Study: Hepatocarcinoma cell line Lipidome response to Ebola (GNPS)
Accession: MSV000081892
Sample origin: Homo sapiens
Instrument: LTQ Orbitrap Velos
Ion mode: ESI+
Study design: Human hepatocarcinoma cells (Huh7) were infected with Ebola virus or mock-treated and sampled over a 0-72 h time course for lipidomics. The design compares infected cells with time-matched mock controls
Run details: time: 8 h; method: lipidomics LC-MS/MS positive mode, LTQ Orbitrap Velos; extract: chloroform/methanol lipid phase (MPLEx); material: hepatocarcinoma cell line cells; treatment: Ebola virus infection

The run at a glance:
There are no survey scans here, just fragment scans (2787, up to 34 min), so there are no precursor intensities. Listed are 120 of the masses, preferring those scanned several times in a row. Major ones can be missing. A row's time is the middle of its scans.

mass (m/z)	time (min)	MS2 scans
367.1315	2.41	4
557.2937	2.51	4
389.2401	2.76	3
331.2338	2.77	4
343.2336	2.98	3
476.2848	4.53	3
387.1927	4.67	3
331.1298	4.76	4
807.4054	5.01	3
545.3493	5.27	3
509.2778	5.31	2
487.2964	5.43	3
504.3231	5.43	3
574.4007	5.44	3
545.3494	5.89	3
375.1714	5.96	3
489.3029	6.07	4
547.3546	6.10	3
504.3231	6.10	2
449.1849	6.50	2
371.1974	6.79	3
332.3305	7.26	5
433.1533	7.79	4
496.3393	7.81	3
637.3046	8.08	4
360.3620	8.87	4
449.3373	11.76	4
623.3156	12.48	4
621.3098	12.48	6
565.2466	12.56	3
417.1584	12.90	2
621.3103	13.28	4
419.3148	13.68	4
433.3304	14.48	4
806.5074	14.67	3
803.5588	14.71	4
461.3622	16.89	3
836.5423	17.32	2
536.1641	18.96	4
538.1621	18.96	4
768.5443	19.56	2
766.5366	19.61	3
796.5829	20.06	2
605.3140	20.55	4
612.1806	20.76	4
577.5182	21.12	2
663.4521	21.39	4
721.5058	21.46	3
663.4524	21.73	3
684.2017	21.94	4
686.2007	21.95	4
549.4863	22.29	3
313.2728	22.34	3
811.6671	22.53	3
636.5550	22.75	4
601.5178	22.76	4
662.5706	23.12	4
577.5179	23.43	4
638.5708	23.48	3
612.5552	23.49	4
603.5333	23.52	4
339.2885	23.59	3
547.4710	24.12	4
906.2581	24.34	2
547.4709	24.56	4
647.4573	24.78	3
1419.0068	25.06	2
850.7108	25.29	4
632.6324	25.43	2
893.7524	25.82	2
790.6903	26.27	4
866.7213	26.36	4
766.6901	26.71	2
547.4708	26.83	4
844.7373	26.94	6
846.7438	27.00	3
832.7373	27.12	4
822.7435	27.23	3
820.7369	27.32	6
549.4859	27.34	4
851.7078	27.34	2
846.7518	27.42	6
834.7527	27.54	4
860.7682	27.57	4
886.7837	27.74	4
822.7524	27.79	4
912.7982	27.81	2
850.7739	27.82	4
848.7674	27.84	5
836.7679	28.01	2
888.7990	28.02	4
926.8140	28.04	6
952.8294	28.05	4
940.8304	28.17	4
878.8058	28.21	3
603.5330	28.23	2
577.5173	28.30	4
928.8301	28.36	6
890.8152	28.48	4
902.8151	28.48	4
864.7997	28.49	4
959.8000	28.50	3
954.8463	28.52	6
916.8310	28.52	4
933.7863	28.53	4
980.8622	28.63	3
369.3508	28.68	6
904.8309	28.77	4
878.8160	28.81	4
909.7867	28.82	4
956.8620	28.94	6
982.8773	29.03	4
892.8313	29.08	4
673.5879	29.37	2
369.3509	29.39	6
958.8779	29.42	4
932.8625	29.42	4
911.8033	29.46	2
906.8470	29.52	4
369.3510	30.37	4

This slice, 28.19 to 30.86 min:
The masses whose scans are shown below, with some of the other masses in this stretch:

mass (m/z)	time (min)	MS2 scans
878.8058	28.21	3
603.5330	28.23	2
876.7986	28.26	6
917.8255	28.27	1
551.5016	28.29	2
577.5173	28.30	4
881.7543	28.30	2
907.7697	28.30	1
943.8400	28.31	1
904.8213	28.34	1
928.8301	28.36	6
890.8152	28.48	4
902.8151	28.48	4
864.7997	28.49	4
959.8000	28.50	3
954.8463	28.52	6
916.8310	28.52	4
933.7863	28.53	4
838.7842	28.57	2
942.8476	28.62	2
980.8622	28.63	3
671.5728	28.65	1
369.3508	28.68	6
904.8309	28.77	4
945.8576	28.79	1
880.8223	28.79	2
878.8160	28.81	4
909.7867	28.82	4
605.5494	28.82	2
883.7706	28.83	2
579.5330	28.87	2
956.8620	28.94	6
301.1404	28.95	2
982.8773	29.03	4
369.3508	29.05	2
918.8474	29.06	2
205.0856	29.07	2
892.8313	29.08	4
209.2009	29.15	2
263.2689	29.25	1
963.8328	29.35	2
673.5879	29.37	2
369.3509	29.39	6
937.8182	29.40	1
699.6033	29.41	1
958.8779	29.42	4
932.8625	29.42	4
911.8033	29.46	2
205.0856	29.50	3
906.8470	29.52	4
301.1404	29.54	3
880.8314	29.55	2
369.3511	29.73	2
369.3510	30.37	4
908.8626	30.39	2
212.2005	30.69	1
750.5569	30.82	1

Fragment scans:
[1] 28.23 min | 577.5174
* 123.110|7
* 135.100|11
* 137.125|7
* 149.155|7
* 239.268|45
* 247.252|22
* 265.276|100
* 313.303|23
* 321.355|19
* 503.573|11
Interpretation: Tentative composition C37H69O4+. This scan alone may not settle the call. Much of the strong signal is not assigned to this ion.

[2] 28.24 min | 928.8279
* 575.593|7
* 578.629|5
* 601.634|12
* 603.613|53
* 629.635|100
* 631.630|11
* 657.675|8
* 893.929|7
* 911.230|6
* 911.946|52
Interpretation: The ion is C59H110NO6+. This scan alone may not settle the call.

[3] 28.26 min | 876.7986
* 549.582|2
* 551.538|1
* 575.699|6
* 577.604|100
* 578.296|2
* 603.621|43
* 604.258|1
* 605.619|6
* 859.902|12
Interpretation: The ion is C55H106NO6+. This scan alone may not settle the call.

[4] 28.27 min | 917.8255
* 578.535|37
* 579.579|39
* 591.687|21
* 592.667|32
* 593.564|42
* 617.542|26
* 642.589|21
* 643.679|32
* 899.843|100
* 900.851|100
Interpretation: The ion is C57H109N2O6+. Another ion of the same compound would help confirm this.

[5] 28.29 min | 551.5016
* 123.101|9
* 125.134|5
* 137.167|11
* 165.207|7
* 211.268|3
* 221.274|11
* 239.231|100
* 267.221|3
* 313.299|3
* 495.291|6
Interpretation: Tentative composition C35H67O4+. This scan alone may not settle the call.

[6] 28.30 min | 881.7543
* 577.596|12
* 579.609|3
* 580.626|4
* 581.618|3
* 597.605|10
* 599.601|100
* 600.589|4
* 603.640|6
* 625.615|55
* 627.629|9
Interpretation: The ion is C55H102NaO6+. This scan alone may not settle the call.

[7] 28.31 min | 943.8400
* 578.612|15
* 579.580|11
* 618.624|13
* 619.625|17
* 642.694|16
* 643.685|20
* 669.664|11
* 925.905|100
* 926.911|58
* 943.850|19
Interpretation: Tentative composition C59H111N2O6+. Another ion of the same compound would help confirm this. Much of the strong signal is not assigned to this ion.

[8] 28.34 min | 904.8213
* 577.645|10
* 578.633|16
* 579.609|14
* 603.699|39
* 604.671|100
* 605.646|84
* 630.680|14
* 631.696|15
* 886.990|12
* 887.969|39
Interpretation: Tentative composition C57H108NO6+. What was isolated is the M+2 isotope of that ion.

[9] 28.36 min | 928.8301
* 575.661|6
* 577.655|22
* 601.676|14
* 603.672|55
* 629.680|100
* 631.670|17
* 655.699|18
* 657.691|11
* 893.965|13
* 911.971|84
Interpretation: Tentative composition C59H110NO6+.

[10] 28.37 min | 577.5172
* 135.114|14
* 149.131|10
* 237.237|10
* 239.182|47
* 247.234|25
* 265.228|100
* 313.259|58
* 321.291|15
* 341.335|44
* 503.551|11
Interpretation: The ion is C37H69O4+. This scan alone may not settle the call. Much of the strong signal is not assigned to this ion.

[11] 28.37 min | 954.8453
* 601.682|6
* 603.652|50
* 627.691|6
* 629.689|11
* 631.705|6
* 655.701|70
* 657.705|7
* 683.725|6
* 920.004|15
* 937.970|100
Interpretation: Tentative composition C61H112NO6+.

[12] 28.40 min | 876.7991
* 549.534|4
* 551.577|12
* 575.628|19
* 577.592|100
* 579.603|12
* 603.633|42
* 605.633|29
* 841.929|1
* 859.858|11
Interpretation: The ion is C55H106NO6+. This scan alone may not settle the call.

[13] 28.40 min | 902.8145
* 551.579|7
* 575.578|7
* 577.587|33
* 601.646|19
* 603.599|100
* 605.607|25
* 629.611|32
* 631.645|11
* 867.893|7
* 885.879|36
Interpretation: The ion is C57H108NO6+.

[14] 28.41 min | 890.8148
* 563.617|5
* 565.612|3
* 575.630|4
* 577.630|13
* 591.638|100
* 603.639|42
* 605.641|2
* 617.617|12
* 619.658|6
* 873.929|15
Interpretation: Tentative composition C56H108NO6+. This scan alone may not settle the call.

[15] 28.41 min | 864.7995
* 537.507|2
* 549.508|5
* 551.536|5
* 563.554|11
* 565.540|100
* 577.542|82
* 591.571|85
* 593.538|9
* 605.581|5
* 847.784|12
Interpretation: Tentative composition C54H106NO6+.

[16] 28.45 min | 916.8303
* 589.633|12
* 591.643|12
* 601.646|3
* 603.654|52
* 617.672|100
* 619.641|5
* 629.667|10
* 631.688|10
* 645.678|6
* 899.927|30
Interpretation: Tentative composition C58H110NO6+.

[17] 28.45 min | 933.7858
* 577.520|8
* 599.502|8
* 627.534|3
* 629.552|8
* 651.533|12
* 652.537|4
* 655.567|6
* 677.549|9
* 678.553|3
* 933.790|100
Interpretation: Ion C59H106NaO6+, likely [M+Na]+ of C59H106O6; structure open.

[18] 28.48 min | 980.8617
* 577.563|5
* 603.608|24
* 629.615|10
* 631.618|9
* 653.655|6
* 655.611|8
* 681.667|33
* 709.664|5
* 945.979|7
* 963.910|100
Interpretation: Tentative composition C63H114NO6+. This scan alone may not settle the call. Much of the strong signal is not assigned to this ion.

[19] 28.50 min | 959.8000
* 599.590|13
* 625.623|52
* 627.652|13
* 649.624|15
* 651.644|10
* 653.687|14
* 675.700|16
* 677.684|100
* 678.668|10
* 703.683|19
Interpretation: The ion is C61H108NaO6+. Another ion of the same compound would help confirm this.

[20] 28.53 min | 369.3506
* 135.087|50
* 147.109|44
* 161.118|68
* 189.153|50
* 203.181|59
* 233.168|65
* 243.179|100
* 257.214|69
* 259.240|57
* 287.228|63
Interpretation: The ion is C27H45+. This scan alone may not settle the call. Much of the strong signal is not assigned to this ion.

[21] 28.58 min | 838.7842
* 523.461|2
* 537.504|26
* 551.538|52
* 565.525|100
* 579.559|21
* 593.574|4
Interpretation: The ion is C52H104NO6+.

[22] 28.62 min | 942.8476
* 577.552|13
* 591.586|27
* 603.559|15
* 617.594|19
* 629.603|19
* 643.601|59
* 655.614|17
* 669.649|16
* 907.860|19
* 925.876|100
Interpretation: Tentative composition C60H112NO6+.

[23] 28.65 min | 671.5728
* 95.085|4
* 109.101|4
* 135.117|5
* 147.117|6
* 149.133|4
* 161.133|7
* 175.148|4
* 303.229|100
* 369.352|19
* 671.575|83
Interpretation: A weak lead: CE 18:2, C45H76O2, [M+Na]+.

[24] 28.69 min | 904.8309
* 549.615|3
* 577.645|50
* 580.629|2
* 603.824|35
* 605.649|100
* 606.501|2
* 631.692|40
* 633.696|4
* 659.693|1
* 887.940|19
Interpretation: Tentative composition C57H110NO6+.

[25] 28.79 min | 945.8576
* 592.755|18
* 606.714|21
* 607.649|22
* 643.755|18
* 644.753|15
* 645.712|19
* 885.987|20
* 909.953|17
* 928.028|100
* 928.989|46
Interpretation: Tentative composition C59H113N2O6+. Another ion of the same compound would help confirm this.

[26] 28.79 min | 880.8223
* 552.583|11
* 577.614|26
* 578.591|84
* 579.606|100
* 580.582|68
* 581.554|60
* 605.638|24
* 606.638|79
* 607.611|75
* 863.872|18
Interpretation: Tentative composition C55H108NO6+. What was isolated is the M+2 isotope of that ion.

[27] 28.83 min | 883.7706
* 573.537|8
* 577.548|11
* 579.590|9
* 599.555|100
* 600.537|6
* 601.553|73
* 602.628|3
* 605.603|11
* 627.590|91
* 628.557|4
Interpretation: The ion is C55H104NaO6+. This scan alone may not settle the call.

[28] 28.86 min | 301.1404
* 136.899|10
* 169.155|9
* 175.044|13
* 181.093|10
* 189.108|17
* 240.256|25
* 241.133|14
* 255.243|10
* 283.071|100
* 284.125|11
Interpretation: The ion is C16H22NaO4+. Another ion of the same compound would help confirm this. Much of the strong signal is not assigned to this ion.

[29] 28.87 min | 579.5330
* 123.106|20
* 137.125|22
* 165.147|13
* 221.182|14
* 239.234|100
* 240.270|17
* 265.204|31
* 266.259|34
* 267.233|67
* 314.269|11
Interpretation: Tentative composition C37H71O4+.

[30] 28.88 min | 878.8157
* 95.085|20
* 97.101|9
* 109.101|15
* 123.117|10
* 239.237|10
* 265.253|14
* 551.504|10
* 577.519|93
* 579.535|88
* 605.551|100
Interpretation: Lipid: TG 52:1 (C55H104O6, [M+NH4]+).

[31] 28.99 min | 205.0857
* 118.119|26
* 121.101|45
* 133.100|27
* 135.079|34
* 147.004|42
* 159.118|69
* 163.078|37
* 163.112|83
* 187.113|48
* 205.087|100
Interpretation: Tentative composition C12H13O3+. This scan alone may not settle the call.

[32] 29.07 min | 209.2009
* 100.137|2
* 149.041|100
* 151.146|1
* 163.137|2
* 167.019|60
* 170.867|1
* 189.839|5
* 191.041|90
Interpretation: Reads as siloxane background ion. This scan alone may not settle the call.

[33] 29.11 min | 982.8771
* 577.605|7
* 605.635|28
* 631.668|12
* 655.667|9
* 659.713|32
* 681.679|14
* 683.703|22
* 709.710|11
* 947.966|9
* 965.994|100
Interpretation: Tentative composition C63H116NO6+.

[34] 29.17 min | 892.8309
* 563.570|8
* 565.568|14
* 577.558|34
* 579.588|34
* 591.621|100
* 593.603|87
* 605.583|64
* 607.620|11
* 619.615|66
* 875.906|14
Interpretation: Tentative composition C56H110NO6+. This scan alone may not settle the call.

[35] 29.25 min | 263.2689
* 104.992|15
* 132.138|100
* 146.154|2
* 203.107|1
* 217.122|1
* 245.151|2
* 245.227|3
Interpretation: Tentative composition C14H35N2O2+.

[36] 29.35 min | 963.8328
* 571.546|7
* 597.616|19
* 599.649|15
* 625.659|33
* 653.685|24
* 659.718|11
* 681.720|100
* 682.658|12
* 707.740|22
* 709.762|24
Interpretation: Tentative composition C61H112NaO6+. This scan alone may not settle the call.

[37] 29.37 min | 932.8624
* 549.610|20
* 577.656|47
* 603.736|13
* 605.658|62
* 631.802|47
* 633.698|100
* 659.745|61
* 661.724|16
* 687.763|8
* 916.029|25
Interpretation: Tentative composition C59H114NO6+.

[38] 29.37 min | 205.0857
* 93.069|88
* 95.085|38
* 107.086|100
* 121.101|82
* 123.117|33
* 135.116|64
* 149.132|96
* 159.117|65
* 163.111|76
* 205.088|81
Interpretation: Tentative composition C12H13O3+. This scan alone may not settle the call.

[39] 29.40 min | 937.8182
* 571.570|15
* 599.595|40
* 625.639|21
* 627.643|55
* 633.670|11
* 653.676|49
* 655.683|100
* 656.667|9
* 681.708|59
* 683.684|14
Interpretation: The ion is C59H110NaO6+. This scan alone may not settle the call.

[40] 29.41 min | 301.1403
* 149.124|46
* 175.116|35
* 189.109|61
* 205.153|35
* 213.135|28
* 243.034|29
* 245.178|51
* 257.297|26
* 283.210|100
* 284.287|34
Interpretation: Tentative composition C16H22NaO4+. This scan alone may not settle the call. Much of the strong signal is not assigned to this ion.

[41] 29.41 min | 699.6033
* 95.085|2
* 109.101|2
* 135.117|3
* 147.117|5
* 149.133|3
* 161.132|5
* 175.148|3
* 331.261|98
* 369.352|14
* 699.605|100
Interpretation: Probably CE 20:2, C47H80O2, as [M+Na]+.

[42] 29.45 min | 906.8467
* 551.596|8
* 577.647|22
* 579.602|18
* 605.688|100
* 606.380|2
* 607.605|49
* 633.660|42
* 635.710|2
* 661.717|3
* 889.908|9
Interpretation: Tentative composition C57H112NO6+. This scan alone may not settle the call.

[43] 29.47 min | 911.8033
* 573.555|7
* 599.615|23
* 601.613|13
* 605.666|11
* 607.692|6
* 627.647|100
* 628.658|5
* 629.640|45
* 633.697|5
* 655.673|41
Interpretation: The ion is C57H108NaO6+. This scan alone may not settle the call.

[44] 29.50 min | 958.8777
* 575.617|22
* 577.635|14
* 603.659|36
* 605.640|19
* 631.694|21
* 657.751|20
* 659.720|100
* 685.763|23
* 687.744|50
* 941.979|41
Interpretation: Tentative composition C61H116NO6+.

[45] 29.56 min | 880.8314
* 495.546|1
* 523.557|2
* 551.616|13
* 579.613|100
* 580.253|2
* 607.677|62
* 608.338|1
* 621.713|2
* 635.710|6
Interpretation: The ion is C55H110NO6+. This scan alone may not settle the call.

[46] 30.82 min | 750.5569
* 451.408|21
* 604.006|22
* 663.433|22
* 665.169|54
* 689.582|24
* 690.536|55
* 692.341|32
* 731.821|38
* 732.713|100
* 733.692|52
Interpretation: Losses from the precursor: C2H4O2 to 690.536.

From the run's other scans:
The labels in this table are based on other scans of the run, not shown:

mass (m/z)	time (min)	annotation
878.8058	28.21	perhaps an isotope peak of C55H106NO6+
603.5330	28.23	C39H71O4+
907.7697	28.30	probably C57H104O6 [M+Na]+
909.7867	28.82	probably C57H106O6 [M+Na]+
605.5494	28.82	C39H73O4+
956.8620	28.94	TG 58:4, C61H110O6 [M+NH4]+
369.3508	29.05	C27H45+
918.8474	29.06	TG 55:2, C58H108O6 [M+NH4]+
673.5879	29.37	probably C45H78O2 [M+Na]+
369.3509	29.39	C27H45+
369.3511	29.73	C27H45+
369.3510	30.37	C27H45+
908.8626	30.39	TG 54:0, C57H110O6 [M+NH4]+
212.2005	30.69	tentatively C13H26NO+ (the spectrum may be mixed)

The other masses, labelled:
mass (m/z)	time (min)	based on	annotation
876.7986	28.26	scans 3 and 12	probably C55H106NO6+
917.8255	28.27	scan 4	probably C57H109N2O6+
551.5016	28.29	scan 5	tentatively C35H67O4+
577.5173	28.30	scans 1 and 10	tentatively C37H69O4+ (the spectrum may be mixed)
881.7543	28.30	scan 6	probably C55H102NaO6+
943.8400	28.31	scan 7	tentatively C59H111N2O6+ (the spectrum may be mixed)
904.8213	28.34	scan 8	perhaps an isotope peak of C57H108NO6+
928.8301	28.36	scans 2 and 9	probably C59H110NO6+
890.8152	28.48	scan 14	tentatively C56H108NO6+
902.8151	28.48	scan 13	probably C57H108NO6+
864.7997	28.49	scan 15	tentatively C54H106NO6+
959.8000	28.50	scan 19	probably C61H108NaO6+
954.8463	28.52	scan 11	tentatively C61H112NO6+
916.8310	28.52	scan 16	tentatively C58H110NO6+
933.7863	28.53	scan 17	probably C59H106O6 [M+Na]+
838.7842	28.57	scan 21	probably C52H104NO6+
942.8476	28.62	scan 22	tentatively C60H112NO6+
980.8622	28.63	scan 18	tentatively C63H114NO6+ (the spectrum may be mixed)
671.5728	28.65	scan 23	tentatively CE 18:2, C45H76O2 [M+Na]+
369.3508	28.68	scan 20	probably C27H45+ (the spectrum may be mixed)
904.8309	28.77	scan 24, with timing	probably [M+NH4]+ of the molecule that gives 909.7867 (C57H106O6)
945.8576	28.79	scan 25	tentatively C59H113N2O6+
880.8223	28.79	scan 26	perhaps an isotope peak of C55H108NO6+
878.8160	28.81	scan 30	TG 52:1, C55H104O6 [M+NH4]+
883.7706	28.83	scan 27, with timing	probably [M+Na]+ of the molecule that gives 878.8160 (TG 52:1)
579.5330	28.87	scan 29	tentatively C37H71O4+
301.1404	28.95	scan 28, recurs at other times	probably C16H22NaO4+ (the spectrum may be mixed) (perhaps background, or a peak's tail)
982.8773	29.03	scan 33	tentatively C63H116NO6+
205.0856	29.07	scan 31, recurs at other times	tentatively C12H13O3+ (perhaps background, or a peak's tail)
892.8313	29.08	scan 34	tentatively C56H110NO6+
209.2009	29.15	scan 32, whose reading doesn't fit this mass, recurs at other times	unassigned (perhaps background, or a peak's tail)
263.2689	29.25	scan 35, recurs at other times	tentatively C14H35N2O2+ (perhaps background, or a peak's tail)
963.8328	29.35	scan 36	tentatively C61H112NaO6+
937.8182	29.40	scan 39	probably C59H110NaO6+
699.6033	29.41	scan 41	likely CE 20:2, C47H80O2 [M+Na]+
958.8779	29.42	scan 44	tentatively C61H116NO6+
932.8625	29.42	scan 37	tentatively C59H114NO6+
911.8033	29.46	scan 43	probably C57H108NaO6+
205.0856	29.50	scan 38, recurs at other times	tentatively C12H13O3+ (perhaps background, or a peak's tail)
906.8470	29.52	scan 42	tentatively C57H112NO6+
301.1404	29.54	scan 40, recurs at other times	tentatively C16H22NaO4+ (the spectrum may be mixed) (perhaps background, or a peak's tail)
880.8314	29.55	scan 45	probably C55H110NO6+
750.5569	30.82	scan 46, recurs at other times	unassigned (perhaps background, or a peak's tail)

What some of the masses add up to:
- At 28.81 min, 2 masses probably come from one molecule, TG 52:1 (C55H104O6): 878.8160 [M+NH4]+ and 883.7706 [M+Na]+.
- At 28.82 min, 2 masses probably come from one molecule, C57H106O6: 909.7867 [M+Na]+ and 904.8309 [M+NH4]+.